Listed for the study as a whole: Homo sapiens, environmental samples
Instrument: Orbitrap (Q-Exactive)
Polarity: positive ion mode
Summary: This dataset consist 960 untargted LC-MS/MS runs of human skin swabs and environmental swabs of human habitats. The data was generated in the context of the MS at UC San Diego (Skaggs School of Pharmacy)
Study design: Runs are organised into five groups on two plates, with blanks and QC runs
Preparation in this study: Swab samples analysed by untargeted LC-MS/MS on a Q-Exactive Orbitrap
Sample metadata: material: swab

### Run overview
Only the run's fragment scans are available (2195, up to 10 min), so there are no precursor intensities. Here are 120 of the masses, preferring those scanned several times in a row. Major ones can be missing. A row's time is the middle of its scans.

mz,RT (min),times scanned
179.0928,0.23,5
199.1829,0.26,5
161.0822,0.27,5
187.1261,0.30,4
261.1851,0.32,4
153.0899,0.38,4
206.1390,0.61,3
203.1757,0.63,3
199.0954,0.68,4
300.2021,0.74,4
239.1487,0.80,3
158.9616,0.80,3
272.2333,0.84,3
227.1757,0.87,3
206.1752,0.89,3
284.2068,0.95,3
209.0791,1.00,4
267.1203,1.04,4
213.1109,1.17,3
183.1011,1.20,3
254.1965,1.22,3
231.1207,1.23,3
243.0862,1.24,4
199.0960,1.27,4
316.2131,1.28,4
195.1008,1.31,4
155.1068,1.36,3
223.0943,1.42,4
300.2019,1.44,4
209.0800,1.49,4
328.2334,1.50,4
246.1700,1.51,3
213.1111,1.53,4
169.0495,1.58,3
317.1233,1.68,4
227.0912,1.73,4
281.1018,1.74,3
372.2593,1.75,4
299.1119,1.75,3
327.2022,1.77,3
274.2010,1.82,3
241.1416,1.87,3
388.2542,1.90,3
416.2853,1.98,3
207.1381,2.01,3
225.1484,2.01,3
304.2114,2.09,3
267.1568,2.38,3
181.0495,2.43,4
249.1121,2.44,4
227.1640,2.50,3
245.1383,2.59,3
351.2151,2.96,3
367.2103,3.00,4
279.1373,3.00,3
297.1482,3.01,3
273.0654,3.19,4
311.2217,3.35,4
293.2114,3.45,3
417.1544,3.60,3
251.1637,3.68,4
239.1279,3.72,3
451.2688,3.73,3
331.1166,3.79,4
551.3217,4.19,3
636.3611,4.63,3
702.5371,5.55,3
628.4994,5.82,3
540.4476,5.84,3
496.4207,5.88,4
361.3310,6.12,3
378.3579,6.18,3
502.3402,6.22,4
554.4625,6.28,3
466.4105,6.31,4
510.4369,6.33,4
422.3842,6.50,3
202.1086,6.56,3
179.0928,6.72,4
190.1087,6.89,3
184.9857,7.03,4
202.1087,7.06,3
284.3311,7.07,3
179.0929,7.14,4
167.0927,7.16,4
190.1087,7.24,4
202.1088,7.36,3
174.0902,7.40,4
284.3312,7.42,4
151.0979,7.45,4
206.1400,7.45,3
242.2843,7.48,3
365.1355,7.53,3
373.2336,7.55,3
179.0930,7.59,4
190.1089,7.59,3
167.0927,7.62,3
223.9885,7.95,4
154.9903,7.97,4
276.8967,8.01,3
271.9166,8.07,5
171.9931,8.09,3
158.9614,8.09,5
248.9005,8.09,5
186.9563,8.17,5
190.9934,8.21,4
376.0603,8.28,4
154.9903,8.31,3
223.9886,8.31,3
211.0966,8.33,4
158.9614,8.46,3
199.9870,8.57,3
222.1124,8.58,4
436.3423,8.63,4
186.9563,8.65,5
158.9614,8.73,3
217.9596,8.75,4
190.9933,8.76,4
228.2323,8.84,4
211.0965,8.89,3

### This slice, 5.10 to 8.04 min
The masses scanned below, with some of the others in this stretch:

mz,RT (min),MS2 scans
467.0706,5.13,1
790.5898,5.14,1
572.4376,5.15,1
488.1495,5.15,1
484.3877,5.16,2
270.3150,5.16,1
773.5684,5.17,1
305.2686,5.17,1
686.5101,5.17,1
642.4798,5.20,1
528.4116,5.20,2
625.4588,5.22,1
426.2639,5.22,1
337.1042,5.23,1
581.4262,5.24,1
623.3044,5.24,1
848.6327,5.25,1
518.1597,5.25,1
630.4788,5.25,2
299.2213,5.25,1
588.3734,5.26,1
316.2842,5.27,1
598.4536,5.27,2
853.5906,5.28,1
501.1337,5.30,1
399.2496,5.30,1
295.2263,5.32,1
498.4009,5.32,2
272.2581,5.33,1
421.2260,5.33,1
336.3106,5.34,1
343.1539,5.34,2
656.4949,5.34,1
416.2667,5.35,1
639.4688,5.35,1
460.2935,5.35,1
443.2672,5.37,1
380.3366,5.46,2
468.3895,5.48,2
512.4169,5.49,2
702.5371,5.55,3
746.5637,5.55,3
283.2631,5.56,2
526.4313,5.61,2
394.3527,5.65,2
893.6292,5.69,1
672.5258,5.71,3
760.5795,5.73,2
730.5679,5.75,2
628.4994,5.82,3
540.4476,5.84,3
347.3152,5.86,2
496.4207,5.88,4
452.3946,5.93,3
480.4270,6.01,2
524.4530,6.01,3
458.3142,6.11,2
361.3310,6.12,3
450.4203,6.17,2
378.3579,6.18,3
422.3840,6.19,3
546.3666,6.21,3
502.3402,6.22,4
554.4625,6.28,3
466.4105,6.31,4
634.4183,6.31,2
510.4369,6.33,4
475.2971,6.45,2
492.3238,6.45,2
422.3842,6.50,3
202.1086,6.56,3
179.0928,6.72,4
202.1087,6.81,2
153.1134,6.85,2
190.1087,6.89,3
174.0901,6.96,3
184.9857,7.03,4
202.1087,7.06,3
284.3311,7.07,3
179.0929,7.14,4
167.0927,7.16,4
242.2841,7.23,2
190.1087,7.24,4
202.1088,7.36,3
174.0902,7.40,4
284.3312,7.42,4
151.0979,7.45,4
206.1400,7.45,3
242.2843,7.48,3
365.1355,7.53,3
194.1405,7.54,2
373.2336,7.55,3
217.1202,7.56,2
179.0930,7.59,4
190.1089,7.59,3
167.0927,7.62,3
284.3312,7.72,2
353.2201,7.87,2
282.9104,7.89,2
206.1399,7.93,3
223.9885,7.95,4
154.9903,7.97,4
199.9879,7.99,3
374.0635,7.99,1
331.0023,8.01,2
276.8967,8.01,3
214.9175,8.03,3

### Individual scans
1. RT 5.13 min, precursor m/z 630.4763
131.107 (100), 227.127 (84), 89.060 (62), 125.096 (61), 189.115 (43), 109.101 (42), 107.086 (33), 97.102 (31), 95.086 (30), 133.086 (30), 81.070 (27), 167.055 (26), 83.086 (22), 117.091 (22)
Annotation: Ion formula probably C31H68NO11+. A better scan would help confirm this.
Peak formulas, by exact mass: 227.127 C12H19O4+; 189.115 C12H15NO+•; 167.055 C5H11O6+; 133.086 C6H13O3+; 131.107 C7H15O2+; 125.096 C8H13O+; 117.091 C6H13O2+; 109.101 C8H13+; 107.086 C8H11+; 97.102 C7H13+; 95.086 C7H11+; 89.060 C4H9O2+; 83.086 C6H11+; 81.070 C6H9+

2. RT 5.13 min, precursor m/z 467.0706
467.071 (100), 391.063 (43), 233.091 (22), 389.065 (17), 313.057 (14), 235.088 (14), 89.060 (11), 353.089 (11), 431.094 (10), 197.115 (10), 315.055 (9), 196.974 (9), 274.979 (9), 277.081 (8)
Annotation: Losses from the precursor: HCl to 431.094. By mass alone: 89.060 C4H9O2+. Possible markers: 89.060 (polyethylene glycol unit).

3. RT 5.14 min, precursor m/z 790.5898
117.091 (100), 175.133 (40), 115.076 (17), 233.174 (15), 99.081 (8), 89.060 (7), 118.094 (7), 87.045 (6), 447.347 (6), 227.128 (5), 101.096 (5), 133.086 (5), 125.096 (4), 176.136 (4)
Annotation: Likely CC(O)COC(C)COC(C)COC(C)COC(C)COC(C)COC(C)COC(C)COC(C)COC(C)COC(C)COC(C)COC(C)CO (C39H80O14, [M+NH4]+). Class: Organooxygen compounds.
Candidates for C39H80O14 [M+NH4]+, with the chance of each: CC(O)COC(C)COC(C)COC(C)COC(C)COC(C)COC(C)COC(C)COC(C)COC(C)COC(C)COC(C)COC(C)CO, p=0.74; other, p=0.26
Peak formulas, by exact mass: 233.174 C12H25O4+; 227.128 C12H19O4+; 175.133 C9H19O3+; 133.086 C6H13O3+; 125.096 C8H13O+; 117.091 C6H13O2+; 115.076 C6H11O2+; 101.096 C6H13O+; 99.081 C6H11O+; 89.060 C4H9O2+; 87.045 C4H7O2+

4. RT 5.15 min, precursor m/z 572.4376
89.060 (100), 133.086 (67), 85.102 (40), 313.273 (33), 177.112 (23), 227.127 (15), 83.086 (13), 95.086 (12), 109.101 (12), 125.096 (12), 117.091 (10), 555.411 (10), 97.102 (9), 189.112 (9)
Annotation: [M+NH4]+ of C28H58O10; a weak lead is CCCCCCCCCCOCCOCCOCCOCCOCCOCCOCCOCCOCCO or something close to it. Class: Organooxygen compounds.
Peak formulas, by exact mass: 555.411 C28H59O10+ loss of NH3; 313.273 C19H37O3+; 227.127 C12H19O4+; 189.112 C9H17O4+; 177.112 C8H17O4+; 133.086 C6H13O3+; 125.096 C8H13O+; 117.091 C6H13O2+; 109.101 C8H13+; 97.102 C7H13+; 95.086 C7H11+; 89.060 C4H9O2+; 85.102 C6H13+; 83.086 C6H11+

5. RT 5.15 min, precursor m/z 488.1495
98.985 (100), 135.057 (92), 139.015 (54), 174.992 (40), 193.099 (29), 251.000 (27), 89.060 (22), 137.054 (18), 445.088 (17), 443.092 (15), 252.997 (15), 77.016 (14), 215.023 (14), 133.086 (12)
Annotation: Losses from the precursor: C2H7N to 443.092. By mass alone: 133.086 C6H13O3+, 89.060 C4H9O2+. Possible markers: 89.060 (polyethylene glycol unit).

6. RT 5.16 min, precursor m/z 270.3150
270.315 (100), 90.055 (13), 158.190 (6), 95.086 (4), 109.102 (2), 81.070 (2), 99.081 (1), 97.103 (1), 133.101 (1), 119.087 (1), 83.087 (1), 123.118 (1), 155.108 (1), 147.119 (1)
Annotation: Composition C18H40N+; not identified further. A better scan would help confirm this.

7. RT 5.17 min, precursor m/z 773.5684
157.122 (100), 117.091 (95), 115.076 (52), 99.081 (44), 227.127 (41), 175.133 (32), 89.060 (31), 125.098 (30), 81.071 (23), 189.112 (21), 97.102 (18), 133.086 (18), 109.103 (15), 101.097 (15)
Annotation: By mass alone: 157.122 C9H17O2+, 133.086 C6H13O3+, 117.091 C6H13O2+, 115.076 C6H11O2+, 101.097 C6H13O+, 99.081 C6H11O+, 97.102 C7H13+, 89.060 C4H9O2+, 81.071 C6H9+. Possible markers: 133.086 (polyethylene glycol unit), 89.060 (polyethylene glycol unit).

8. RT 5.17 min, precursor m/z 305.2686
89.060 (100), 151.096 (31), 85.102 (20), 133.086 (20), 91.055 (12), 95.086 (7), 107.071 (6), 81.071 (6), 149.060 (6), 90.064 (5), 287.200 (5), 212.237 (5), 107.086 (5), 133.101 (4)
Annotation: [M+H]+ of C17H36O4; a weak lead is 2-[2-(2-undecoxyethoxy)ethoxy]ethanol, CCCCCCCCCCCOCCOCCOCCO or something close to it. Class: Organooxygen compounds.
Peak formulas, by exact mass: 151.096 C6H15O4+; 133.101 C10H13+; 107.086 C8H11+; 107.071 C4H11O3+; 95.086 C7H11+; 91.055 C7H7+; 85.102 C6H13+; 81.071 C6H9+

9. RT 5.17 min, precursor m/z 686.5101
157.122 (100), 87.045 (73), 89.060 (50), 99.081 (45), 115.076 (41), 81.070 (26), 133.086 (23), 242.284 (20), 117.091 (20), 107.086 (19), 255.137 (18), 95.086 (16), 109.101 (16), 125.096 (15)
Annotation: By mass alone: 133.086 C6H13O3+, 125.096 C8H13O+, 117.091 C6H13O2+, 115.076 C6H11O2+, 109.101 C8H13+, 107.086 C8H11+, 99.081 C6H11O+, 95.086 C7H11+, 89.060 C4H9O2+, 87.045 C4H7O2+, 81.070 C6H9+. Possible markers: 133.086 (polyethylene glycol unit), 89.060 (polyethylene glycol unit).

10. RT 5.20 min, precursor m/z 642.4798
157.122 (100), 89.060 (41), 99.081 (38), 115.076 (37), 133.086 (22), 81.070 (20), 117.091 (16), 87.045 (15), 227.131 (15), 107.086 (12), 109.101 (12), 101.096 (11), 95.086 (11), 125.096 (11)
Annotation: Ion formula probably C32H68NO11+. This ion alone may not settle the call.
Peak formulas, by exact mass: 227.131 C15H17NO+•; 157.122 C9H17O2+; 133.086 C6H13O3+; 125.096 C8H13O+; 117.091 C6H13O2+; 115.076 C6H11O2+; 109.101 C8H13+; 107.086 C8H11+; 101.096 C6H13O+; 99.081 C6H11O+; 95.086 C7H11+; 89.060 C4H9O2+; 87.045 C4H7O2+; 81.070 C6H9+

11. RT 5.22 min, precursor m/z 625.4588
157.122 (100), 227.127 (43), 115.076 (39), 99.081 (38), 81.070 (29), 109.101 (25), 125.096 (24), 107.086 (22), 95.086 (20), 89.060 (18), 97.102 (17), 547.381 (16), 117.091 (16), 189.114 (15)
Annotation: By mass alone: 125.096 C8H13O+, 117.091 C6H13O2+, 115.076 C6H11O2+, 109.101 C8H13+, 107.086 C8H11+, 99.081 C6H11O+, 97.102 C7H13+, 95.086 C7H11+, 89.060 C4H9O2+, 81.070 C6H9+. Possible markers: 89.060 (polyethylene glycol unit).

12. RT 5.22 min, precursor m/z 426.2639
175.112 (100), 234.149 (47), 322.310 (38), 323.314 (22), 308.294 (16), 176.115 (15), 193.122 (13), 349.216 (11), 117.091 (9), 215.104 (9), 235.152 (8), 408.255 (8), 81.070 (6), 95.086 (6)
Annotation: Ion formula probably C26H36NO4+. This ion alone may not settle the call.
Peak formulas, by exact mass: 408.255 C26H34NO3+ loss of H2O; 349.216 C24H29O2+ loss of C2H7NO2; 234.149 C14H20NO2+; 193.122 C12H17O2+; 175.112 C12H15O+; 117.091 C6H13O2+; 95.086 C7H11+; 81.070 C6H9+

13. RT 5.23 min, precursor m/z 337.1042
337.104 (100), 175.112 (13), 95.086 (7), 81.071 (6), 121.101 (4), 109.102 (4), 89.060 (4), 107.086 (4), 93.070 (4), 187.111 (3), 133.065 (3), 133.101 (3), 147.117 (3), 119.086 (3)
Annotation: Ion formula probably C18H18NaO5+.
Peak formulas, by exact mass: 337.104 C18H18NaO5+ precursor; 187.111 C13H15O+; 175.112 C12H15O+; 147.117 C11H15+; 133.101 C10H13+; 133.065 C9H9O+; 121.101 C9H13+; 119.086 C9H11+; 109.102 C8H13+; 107.086 C8H11+; 95.086 C7H11+; 93.070 C7H9+; 81.071 C6H9+

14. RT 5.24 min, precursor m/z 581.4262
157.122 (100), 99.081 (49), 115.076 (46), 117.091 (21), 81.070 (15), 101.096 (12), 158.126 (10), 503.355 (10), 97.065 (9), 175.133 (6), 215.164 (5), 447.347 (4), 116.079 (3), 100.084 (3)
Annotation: Likely formula C30H60O10 ([M+H]+, ion C30H61O10+).
Candidates for C30H60O10 [M+H]+, with the chance of each: C=CCOCC(C)OCC(C)OCC(C)OCC(C)OCC(C)OCC(C)OCC(C)OCC(C)OCC(C)O (in silico), p=0.06; 1,5,9,13,17,21,25,29,33,37-decaoxacyclotetracontane, C1COCCCOCCCOCCCOCCCOCCCOCCCOCCCOCCCOCCCOC1, p=0.05; other, p=0.89
Peak formulas, by exact mass: 215.164 C12H23O3+; 175.133 C9H19O3+; 157.122 C9H17O2+; 117.091 C6H13O2+; 115.076 C6H11O2+; 101.096 C6H13O+; 99.081 C6H11O+; 97.065 C6H9O+; 81.070 C6H9+

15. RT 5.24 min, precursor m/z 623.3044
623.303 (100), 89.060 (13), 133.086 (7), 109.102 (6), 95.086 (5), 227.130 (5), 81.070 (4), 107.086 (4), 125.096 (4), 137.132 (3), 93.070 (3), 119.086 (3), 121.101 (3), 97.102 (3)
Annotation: Likely (AA-BD)3 cyclic, O=C1CCCCC(=O)OCCCCOC(=O)CCCCC(=O)OCCCCOC(=O)CCCCC(=O)OCCCCO1 (C30H48O12, [M+Na]+). Class: Carboxylic acids and derivatives. This ion alone may not settle the call.
Peak formulas, by exact mass: 623.303 C30H48NaO12+ precursor; 137.132 C10H17+; 133.086 C6H13O3+; 125.096 C8H13O+; 121.101 C9H13+; 119.086 C9H11+; 109.102 C8H13+; 107.086 C8H11+; 97.102 C7H13+; 95.086 C7H11+; 93.070 C7H9+; 89.060 C4H9O2+; 81.070 C6H9+

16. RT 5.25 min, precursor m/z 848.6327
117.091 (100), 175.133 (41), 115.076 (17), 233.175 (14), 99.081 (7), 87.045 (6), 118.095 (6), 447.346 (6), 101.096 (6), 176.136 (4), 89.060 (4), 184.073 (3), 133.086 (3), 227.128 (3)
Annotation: Ion formula probably C42H90NO15+. This ion alone may not settle the call.
Peak formulas, by exact mass: 447.346 C28H47O4+; 233.175 C12H25O4+; 175.133 C9H19O3+; 117.091 C6H13O2+; 115.076 C6H11O2+; 101.096 C6H13O+; 99.081 C6H11O+; 87.045 C4H7O2+

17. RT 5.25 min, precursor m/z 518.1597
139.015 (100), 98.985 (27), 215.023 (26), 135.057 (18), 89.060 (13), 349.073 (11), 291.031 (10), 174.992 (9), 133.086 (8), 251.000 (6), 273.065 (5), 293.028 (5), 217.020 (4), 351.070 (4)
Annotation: By mass alone: 133.086 C6H13O3+, 89.060 C4H9O2+.

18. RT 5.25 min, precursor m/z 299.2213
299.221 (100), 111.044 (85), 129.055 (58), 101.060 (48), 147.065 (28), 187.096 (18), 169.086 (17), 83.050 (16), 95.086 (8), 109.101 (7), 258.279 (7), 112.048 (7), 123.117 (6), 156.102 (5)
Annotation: Likely formula C17H30O4 ([M+H]+, ion C17H31O4+). Class: Fatty Acyls.
Candidates for C17H30O4 [M+H]+, with the chance of each: C=CCOC(=O)CCCCC(=O)OCCCCCCCC (in silico), p=0.11; other, p=0.89
Peak formulas, by exact mass: 299.221 C17H31O4+ precursor; 187.096 C9H15O4+; 169.086 C9H13O3+; 147.065 C6H11O4+; 129.055 C6H9O3+; 123.117 C9H15+; 111.044 C6H7O2+; 109.101 C8H13+; 101.060 C5H9O2+; 95.086 C7H11+; 83.050 C5H7O+

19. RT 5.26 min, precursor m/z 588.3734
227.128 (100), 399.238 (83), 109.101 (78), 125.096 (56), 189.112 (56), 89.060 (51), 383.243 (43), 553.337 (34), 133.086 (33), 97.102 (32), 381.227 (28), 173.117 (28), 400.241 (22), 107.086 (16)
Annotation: Ion formula probably C30H54NO10+.
Peak formulas, by exact mass: 553.337 C30H49O9+ loss of H2O + NH3; 399.238 C21H35O7+; 383.243 C21H35O6+; 381.227 C21H33O6+; 227.128 C12H19O4+; 189.112 C9H17O4+; 173.117 C9H17O3+; 133.086 C6H13O3+; 125.096 C8H13O+; 109.101 C8H13+; 107.086 C8H11+; 97.102 C7H13+; 89.060 C4H9O2+

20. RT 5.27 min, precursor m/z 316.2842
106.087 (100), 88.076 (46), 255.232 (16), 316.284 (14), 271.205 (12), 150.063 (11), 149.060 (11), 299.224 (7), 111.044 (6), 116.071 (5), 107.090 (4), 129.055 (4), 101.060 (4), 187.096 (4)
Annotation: [M+H]+ of C18H37NO3; a weak lead is N,N-bis(2-hydroxyethyl)tetradecanamide, CCCCCCCCCCCCCC(=O)N(CCO)CCO or something close to it. Class: Fatty Acyls.
Peak formulas, by exact mass: 316.284 C18H38NO3+ precursor; 255.232 C16H31O2+ loss of C2H7NO; 129.055 C6H9O3+; 116.071 C5H10NO2+; 111.044 C6H7O2+; 106.087 C4H12NO2+; 101.060 C5H9O2+; 88.076 C4H10NO+

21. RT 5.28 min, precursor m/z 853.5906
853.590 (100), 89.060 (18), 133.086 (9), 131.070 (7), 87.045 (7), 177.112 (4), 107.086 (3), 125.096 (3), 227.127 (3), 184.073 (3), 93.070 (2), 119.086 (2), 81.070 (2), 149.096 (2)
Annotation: [M+Na]+ of C42H86O15; best candidate, uncertain: CC(O)COC(C)COC(C)COC(C)COC(C)COC(C)COC(C)COC(C)COC(C)COC(C)COC(C)COC(C)COC(C)COC(C)CO. This ion alone may not settle the call.
Peak formulas, by exact mass: 853.590 C42H86NaO15+ precursor; 227.127 C12H19O4+; 177.112 C8H17O4+; 149.096 C10H13O+; 133.086 C6H13O3+; 131.070 C6H11O3+; 125.096 C8H13O+; 119.086 C9H11+; 107.086 C8H11+; 93.070 C7H9+; 89.060 C4H9O2+; 87.045 C4H7O2+; 81.070 C6H9+

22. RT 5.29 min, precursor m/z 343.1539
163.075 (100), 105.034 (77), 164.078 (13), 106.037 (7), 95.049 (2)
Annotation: [M+H]+ of C20H22O5; best candidate, uncertain: Di(propylene glycol) dibenzoate, CC(COCC(C)OC(=O)c1ccccc1)OC(=O)c1ccccc1. Class: Benzene and substituted derivatives.
Candidates for C20H22O5 [M+H]+, with the chance of each: Di(propylene glycol) dibenzoate, CC(COCC(C)OC(=O)c1ccccc1)OC(=O)c1ccccc1, p=0.61; 2-(2-benzoyloxypropoxy)propyl benzoate, CC(COC(=O)c1ccccc1)OCC(C)OC(=O)c1ccccc1, p=0.11; 3-(3-benzoyloxypropoxy)propyl benzoate, O=C(OCCCOCCCOC(=O)c1ccccc1)c1ccccc1, p=0.10; 2-(1-benzoyloxypropan-2-yloxy)propyl benzoate, CC(COC(=O)c1ccccc1)OC(C)COC(=O)c1ccccc1, p=0.09; other, p=0.09
Peak formulas, by exact mass: 163.075 C10H11O2+; 105.034 C7H5O+

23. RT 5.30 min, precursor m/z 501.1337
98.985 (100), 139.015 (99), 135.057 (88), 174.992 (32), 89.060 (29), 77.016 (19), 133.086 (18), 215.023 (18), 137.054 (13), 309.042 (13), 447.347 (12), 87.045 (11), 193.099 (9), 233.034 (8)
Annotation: By mass alone: 133.086 C6H13O3+, 89.060 C4H9O2+, 87.045 C4H7O2+. Possible markers: 133.086 (polyethylene glycol unit), 89.060 (polyethylene glycol unit).

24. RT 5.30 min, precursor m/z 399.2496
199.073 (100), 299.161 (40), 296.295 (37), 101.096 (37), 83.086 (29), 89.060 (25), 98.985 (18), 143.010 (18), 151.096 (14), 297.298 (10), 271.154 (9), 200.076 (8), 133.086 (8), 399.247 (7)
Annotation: Likely Tri(butoxyethyl)phosphate, CCCCOCCOP(=O)(OCCOCCCC)OCCOCCCC (C18H39O7P, [M+H]+). Class: Organic phosphoric acids and derivatives.
Candidates for C18H39O7P [M+H]+, with the chance of each: Tri(butoxyethyl)phosphate, CCCCOCCOP(=O)(OCCOCCCC)OCCOCCCC, p=0.89; other, p=0.11
Peak formulas, by exact mass: 399.247 C18H40O7P+ precursor; 299.161 C12H28O6P+; 199.073 C6H16O5P+; 151.096 C6H15O4+; 143.010 C2H8O5P+; 133.086 C6H13O3+; 101.096 C6H13O+; 98.985 H4O4P+; 89.060 C4H9O2+; 83.086 C6H11+

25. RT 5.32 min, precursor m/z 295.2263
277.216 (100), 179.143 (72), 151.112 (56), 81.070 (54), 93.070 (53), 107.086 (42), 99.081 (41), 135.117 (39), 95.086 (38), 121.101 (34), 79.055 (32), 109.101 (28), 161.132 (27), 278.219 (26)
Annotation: A weak lead: FA 18:3;O, C18H30O3, [M+H]+.
Peak formulas, by exact mass: 277.216 C18H29O2+ loss of H2O; 179.143 C12H19O+; 161.132 C12H17+; 151.112 C10H15O+; 135.117 C10H15+; 121.101 C9H13+; 109.101 C8H13+; 107.086 C8H11+; 99.081 C6H11O+; 95.086 C7H11+; 93.070 C7H9+; 81.070 C6H9+; 79.055 C6H7+

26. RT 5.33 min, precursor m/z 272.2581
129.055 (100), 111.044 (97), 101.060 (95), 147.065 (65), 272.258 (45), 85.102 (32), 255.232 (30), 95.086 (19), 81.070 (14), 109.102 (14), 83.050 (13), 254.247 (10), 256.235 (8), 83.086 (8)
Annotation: Ion formula probably C16H34NO2+.

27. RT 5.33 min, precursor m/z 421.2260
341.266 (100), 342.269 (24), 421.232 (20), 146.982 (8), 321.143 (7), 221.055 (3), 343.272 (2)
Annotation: [M+Na]+ of C18H38O7S; probably 2-[2-(2-dodecoxyethoxy)ethoxy]ethyl hydrogen sulfate, CCCCCCCCCCCCOCCOCCOCCOS(=O)(=O)O or a near isomer.
Peak formulas, by exact mass: 341.266 C18H38NaO4+ loss of SO3

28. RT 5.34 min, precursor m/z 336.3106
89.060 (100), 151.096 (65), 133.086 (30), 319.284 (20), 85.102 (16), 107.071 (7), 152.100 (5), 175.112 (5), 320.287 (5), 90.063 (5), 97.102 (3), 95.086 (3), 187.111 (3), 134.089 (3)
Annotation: [M+NH4]+ of C18H38O4; probably Triethylene Glycol Monododecyl Ether, CCCCCCCCCCCCOCCOCCOCCO or a near isomer. Class: Organooxygen compounds.
Peak formulas, by exact mass: 319.284 C18H39O4+ loss of NH3; 151.096 C6H15O4+; 107.071 C4H11O3+; 85.102 C6H13+

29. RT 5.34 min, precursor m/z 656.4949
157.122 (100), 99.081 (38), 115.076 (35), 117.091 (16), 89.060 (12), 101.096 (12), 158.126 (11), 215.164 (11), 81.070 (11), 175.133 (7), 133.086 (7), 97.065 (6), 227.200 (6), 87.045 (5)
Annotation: Likely formula C33H66O11 ([M+NH4]+, ion C33H70NO11+). Class: Organooxygen compounds.
Candidates for C33H66O11 [M+NH4]+, with the chance of each: C=CCOCC(C)OCC(C)OCC(C)OCC(C)OCC(C)OCC(C)OCC(C)OCC(C)OCC(C)OCC(C)O (in silico), p=0.15; C=CCOC(C)COC(C)COC(C)COC(C)COC(C)COC(C)COC(C)COC(C)COC(C)COC(C)CO (in silico), p=0.05; other, p=0.80
Peak formulas, by exact mass: 227.200 C14H27O2+; 215.164 C12H23O3+; 175.133 C9H19O3+; 157.122 C9H17O2+; 133.086 C6H13O3+; 117.091 C6H13O2+; 115.076 C6H11O2+; 101.096 C6H13O+; 99.081 C6H11O+; 97.065 C6H9O+; 89.060 C4H9O2+; 87.045 C4H7O2+; 81.070 C6H9+

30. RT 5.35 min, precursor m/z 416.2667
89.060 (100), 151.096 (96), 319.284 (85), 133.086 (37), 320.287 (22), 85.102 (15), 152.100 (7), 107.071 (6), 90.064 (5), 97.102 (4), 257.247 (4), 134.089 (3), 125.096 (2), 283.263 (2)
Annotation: [M+NH4]+ of C18H38O7S; probably 2-[2-(2-dodecoxyethoxy)ethoxy]ethyl hydrogen sulfate, CCCCCCCCCCCCOCCOCCOCCOS(=O)(=O)O or a near isomer. Class: Organic sulfuric acids and derivatives.
Peak formulas, by exact mass: 319.284 C18H39O4+ loss of H3NO3S; 151.096 C6H15O4+; 133.086 C6H13O3+; 107.071 C4H11O3+; 89.060 C4H9O2+; 85.102 C6H13+

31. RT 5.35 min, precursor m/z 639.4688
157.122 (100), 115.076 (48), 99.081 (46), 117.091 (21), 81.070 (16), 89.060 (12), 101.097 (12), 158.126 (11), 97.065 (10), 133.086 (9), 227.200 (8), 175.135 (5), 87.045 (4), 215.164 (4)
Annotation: Elutes with scan 29, and together they fit one molecule, C33H66O11, as [M+NH4]+ there and [M+H]+ here. Going by this scan only: Ranked ion formulas (unconfirmed): C33H67O11+, score 0.73. Top candidate: [M+H]+ of C33H66O11. If C33H67O11+: fragments: 227.200 C14H27O2+, 215.164 C12H23O3+, 157.122 C9H17O2+, 133.086 C6H13O3+, 117.091 C6H13O2+, 115.076 C6H11O2+, 101.097 C6H13O+, 99.081 C6H11O+, 97.065 C6H9O+, 89.060 C4H9O2+, 87.045 C4H7O2+, 81.070 C6H9+.

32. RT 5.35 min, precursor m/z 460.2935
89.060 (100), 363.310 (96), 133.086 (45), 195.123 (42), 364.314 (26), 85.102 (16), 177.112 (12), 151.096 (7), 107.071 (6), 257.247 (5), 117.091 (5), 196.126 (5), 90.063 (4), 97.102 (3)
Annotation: [M+NH4]+ of C20H42O8S; probably CCCCCCCCCCCCOCCOCCOCCOCCOS(=O)(=O)O or a near isomer. Class: Organic sulfuric acids and derivatives.
Peak formulas, by exact mass: 363.310 C20H43O5+ loss of H3NO3S; 257.247 C16H33O2+; 195.123 C8H19O5+; 177.112 C8H17O4+; 151.096 C6H15O4+; 133.086 C6H13O3+; 117.091 C6H13O2+; 107.071 C4H11O3+; 89.060 C4H9O2+; 85.102 C6H13+

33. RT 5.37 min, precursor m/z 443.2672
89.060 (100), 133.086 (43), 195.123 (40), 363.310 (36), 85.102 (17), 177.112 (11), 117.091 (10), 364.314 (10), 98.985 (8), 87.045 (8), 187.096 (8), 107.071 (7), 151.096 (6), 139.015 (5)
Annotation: Elutes with scan 32, and together they fit one molecule, C20H42O8S, as [M+NH4]+ there and [M+H]+ here. [M+H]+ of C20H42O8S; probably CCCCCCCCCCCCOCCOCCOCCOCCOS(=O)(=O)O or a near isomer. Class: Organic sulfuric acids and derivatives.
Peak formulas, by exact mass: 363.310 C20H43O5+ loss of SO3; 195.123 C8H19O5+; 187.096 C9H15O4+; 177.112 C8H17O4+; 151.096 C6H15O4+; 133.086 C6H13O3+; 117.091 C6H13O2+; 107.071 C4H11O3+; 89.060 C4H9O2+; 87.045 C4H7O2+; 85.102 C6H13+

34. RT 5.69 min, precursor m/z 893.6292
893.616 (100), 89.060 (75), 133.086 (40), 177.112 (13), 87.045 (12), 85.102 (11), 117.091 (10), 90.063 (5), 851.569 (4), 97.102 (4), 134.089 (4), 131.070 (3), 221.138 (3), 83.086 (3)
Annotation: By mass alone: 133.086 C6H13O3+, 117.091 C6H13O2+, 89.060 C4H9O2+, 87.045 C4H7O2+, 85.102 C6H13+. Possible markers: 133.086 (polyethylene glycol unit), 89.060 (polyethylene glycol unit).

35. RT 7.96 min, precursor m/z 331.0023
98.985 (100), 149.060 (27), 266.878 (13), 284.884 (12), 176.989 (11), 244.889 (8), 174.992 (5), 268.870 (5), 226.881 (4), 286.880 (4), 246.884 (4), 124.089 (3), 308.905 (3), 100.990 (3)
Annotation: Likely inorganic or metal-containing ion.

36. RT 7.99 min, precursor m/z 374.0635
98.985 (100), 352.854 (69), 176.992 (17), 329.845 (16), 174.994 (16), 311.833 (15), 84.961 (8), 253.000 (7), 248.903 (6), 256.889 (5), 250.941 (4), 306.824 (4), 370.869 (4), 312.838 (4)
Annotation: Likely inorganic or metal-containing ion.

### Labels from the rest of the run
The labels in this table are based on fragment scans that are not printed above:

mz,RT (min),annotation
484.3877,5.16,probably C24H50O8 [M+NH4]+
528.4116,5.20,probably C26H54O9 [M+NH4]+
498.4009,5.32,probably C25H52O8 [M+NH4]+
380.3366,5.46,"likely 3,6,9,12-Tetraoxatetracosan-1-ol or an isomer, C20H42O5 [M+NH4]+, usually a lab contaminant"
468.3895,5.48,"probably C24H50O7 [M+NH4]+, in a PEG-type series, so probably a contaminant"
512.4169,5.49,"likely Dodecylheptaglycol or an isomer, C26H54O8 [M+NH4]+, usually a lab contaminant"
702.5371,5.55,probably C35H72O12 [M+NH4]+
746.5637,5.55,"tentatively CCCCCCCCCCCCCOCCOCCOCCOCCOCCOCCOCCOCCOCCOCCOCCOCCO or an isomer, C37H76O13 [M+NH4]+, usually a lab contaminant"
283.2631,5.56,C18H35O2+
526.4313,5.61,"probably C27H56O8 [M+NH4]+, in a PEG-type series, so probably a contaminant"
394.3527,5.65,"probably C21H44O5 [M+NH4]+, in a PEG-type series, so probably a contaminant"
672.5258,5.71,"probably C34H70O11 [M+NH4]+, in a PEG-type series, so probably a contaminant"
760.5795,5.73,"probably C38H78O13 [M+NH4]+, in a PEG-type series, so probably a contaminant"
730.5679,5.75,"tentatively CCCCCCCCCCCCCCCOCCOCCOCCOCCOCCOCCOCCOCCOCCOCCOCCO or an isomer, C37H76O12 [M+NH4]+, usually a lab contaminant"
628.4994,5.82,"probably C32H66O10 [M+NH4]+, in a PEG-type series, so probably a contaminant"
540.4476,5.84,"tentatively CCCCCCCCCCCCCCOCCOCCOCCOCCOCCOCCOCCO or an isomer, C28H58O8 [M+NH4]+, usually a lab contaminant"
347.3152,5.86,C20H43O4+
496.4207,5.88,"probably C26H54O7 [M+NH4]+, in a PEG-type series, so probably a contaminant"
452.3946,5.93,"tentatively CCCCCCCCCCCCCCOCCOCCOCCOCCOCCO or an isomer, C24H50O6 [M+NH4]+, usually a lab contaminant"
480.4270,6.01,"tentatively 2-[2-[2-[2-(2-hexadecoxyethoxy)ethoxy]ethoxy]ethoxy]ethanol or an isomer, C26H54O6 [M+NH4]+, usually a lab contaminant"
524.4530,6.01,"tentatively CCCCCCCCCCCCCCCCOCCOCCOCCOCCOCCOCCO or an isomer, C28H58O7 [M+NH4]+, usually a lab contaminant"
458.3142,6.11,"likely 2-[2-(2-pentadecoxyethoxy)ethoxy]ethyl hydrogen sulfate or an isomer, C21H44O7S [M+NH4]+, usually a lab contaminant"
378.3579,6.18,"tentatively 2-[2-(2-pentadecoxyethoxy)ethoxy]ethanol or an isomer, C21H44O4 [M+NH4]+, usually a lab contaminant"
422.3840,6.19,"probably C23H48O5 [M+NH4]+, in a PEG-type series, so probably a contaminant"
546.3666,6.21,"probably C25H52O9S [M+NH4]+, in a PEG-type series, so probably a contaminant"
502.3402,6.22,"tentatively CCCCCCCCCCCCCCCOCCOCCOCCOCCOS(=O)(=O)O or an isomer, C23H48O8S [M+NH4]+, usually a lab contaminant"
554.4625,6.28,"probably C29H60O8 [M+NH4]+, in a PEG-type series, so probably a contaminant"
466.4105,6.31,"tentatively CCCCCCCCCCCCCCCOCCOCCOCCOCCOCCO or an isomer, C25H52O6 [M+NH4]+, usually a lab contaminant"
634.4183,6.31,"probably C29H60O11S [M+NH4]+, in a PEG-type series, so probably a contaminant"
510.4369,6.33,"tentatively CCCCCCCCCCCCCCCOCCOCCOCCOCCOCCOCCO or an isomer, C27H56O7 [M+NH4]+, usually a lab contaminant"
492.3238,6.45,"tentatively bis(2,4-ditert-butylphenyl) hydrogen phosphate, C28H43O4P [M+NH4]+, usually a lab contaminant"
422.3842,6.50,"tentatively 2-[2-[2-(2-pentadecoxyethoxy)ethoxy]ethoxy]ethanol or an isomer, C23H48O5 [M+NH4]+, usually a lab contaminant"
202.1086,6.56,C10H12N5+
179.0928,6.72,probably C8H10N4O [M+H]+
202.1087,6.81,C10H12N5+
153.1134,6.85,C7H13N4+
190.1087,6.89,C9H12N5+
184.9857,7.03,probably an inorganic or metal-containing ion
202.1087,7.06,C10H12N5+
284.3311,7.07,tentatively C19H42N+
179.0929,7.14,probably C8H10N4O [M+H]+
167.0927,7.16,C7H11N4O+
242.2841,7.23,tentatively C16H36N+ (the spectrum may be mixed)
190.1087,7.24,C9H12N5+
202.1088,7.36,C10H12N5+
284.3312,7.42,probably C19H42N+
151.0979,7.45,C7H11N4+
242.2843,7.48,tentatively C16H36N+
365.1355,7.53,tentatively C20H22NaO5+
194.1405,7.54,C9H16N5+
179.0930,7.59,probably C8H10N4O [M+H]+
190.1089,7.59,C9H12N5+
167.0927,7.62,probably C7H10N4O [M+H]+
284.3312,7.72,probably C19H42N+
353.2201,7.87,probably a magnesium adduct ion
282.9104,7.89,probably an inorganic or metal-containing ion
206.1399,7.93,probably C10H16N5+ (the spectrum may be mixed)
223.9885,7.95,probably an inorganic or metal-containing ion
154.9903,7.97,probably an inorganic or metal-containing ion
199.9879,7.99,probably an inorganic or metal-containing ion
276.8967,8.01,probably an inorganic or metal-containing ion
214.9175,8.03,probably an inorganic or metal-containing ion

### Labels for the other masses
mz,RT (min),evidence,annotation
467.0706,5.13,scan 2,not assigned
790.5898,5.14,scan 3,"likely CC(O)COC(C)COC(C)COC(C)COC(C)COC(C)COC(C)COC(C)COC(C)COC(C)COC(C)COC(C)COC(C)CO, C39H80O14 [M+NH4]+, usually a lab contaminant"
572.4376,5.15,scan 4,"tentatively CCCCCCCCCCOCCOCCOCCOCCOCCOCCOCCOCCOCCO or an isomer, C28H58O10 [M+NH4]+, usually a lab contaminant"
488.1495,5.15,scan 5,not assigned
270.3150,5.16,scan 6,probably C18H40N+
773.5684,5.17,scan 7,not assigned
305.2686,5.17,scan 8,"tentatively 2-[2-(2-undecoxyethoxy)ethoxy]ethanol or an isomer, C17H36O4 [M+H]+, usually a lab contaminant"
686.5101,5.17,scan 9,not assigned
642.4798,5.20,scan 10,tentatively C32H68NO11+
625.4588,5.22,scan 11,not assigned
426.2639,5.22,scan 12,tentatively C26H36NO4+
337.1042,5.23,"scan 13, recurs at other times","tentatively C18H18NaO5+ (perhaps background, or a peak's tail)"
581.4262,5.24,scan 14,probably C30H60O10 [M+H]+
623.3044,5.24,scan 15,"likely (AA-BD)3 cyclic, C30H48O12 [M+Na]+, usually a lab contaminant"
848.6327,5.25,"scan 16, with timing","probably [M+NH4]+ of the molecule that gives 853.5906 (C42H86O15), usually a lab contaminant"
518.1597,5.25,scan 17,not assigned
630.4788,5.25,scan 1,tentatively C31H68NO11+
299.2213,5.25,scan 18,probably C17H30O4 [M+H]+
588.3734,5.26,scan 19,tentatively C30H54NO10+
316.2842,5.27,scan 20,"tentatively N,N-bis(2-hydroxyethyl)tetradecanamide or an isomer, C18H37NO3 [M+H]+, usually a lab contaminant"
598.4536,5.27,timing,probably [M+NH4]+ of the molecule that gives 581.4262 (C30H60O10)
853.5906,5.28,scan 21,"tentatively CC(O)COC(C)COC(C)COC(C)COC(C)COC(C)COC(C)COC(C)COC(C)COC(C)COC(C)COC(C)COC(C)COC(C)CO, C42H86O15 [M+Na]+, usually a lab contaminant"
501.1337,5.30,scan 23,not assigned
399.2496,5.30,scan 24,"likely Tri(butoxyethyl)phosphate, C18H39O7P [M+H]+, usually a lab contaminant"
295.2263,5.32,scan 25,"tentatively FA 18:3;O, C18H30O3 [M+H]+"
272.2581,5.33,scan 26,tentatively C16H34NO2+
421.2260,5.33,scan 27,"likely 2-[2-(2-dodecoxyethoxy)ethoxy]ethyl hydrogen sulfate or an isomer, C18H38O7S [M+Na]+, usually a lab contaminant"
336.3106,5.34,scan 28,"likely Triethylene Glycol Monododecyl Ether or an isomer, C18H38O4 [M+NH4]+, usually a lab contaminant"
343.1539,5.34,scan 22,"tentatively Di(propylene glycol) dibenzoate, C20H22O5 [M+H]+, usually a lab contaminant"
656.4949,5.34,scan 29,probably C33H66O11 [M+NH4]+
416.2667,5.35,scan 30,"likely 2-[2-(2-dodecoxyethoxy)ethoxy]ethyl hydrogen sulfate or an isomer, C18H38O7S [M+NH4]+, usually a lab contaminant"
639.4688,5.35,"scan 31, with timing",probably [M+H]+ of the molecule that gives 656.4949 (C33H66O11)
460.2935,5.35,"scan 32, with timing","probably [M+NH4]+ of the molecule that gives 443.2672 (likely CCCCCCCCCCCCOCCOCCOCCOCCOS(=O)(=O)O or an isomer), usually a lab contaminant"
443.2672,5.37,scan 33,"likely CCCCCCCCCCCCOCCOCCOCCOCCOS(=O)(=O)O or an isomer, C20H42O8S [M+H]+, usually a lab contaminant"
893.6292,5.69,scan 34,not assigned
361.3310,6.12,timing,"probably [M+H]+ of the molecule that gives 378.3579 (tentatively 2-[2-(2-pentadecoxyethoxy)ethoxy]ethanol or an isomer), usually a lab contaminant"
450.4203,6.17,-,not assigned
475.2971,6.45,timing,"probably [M+H]+ of the molecule that gives 492.3238 (C28H43O4P), usually a lab contaminant"
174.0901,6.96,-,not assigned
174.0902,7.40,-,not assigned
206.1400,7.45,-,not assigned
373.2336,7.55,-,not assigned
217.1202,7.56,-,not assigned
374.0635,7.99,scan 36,probably an inorganic or metal-containing ion
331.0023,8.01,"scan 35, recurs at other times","probably an inorganic or metal-containing ion (perhaps background, or a peak's tail)"

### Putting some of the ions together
- At 5.24 min, 2 masses probably come from one molecule, C30H60O10: 581.4262 [M+H]+ and 598.4536 [M+NH4]+.
- At 5.28 min, 2 masses probably come from one molecule, tentatively CC(O)COC(C)COC(C)COC(C)COC(C)COC(C)COC(C)COC(C)COC(C)COC(C)COC(C)COC(C)COC(C)COC(C)CO (C42H86O15), usually a lab contaminant: 853.5906 [M+Na]+ and 848.6327 [M+NH4]+.
- At 5.34 min, 2 masses probably come from one molecule, C33H66O11: 656.4949 [M+NH4]+ and 639.4688 [M+H]+.
- At 5.37 min, 2 masses probably come from one molecule, likely CCCCCCCCCCCCOCCOCCOCCOCCOS(=O)(=O)O or an isomer (C20H42O8S), usually a lab contaminant: 443.2672 [M+H]+ and 460.2935 [M+NH4]+.
- At 6.18 min, 2 masses probably come from one molecule, tentatively 2-[2-(2-pentadecoxyethoxy)ethoxy]ethanol or an isomer (C21H44O4), usually a lab contaminant: 378.3579 [M+NH4]+ and 361.3310 [M+H]+.
- At 6.45 min, 2 masses probably come from one molecule, tentatively bis(2,4-ditert-butylphenyl) hydrogen phosphate (C28H43O4P), usually a lab contaminant: 492.3238 [M+NH4]+ and 475.2971 [M+H]+.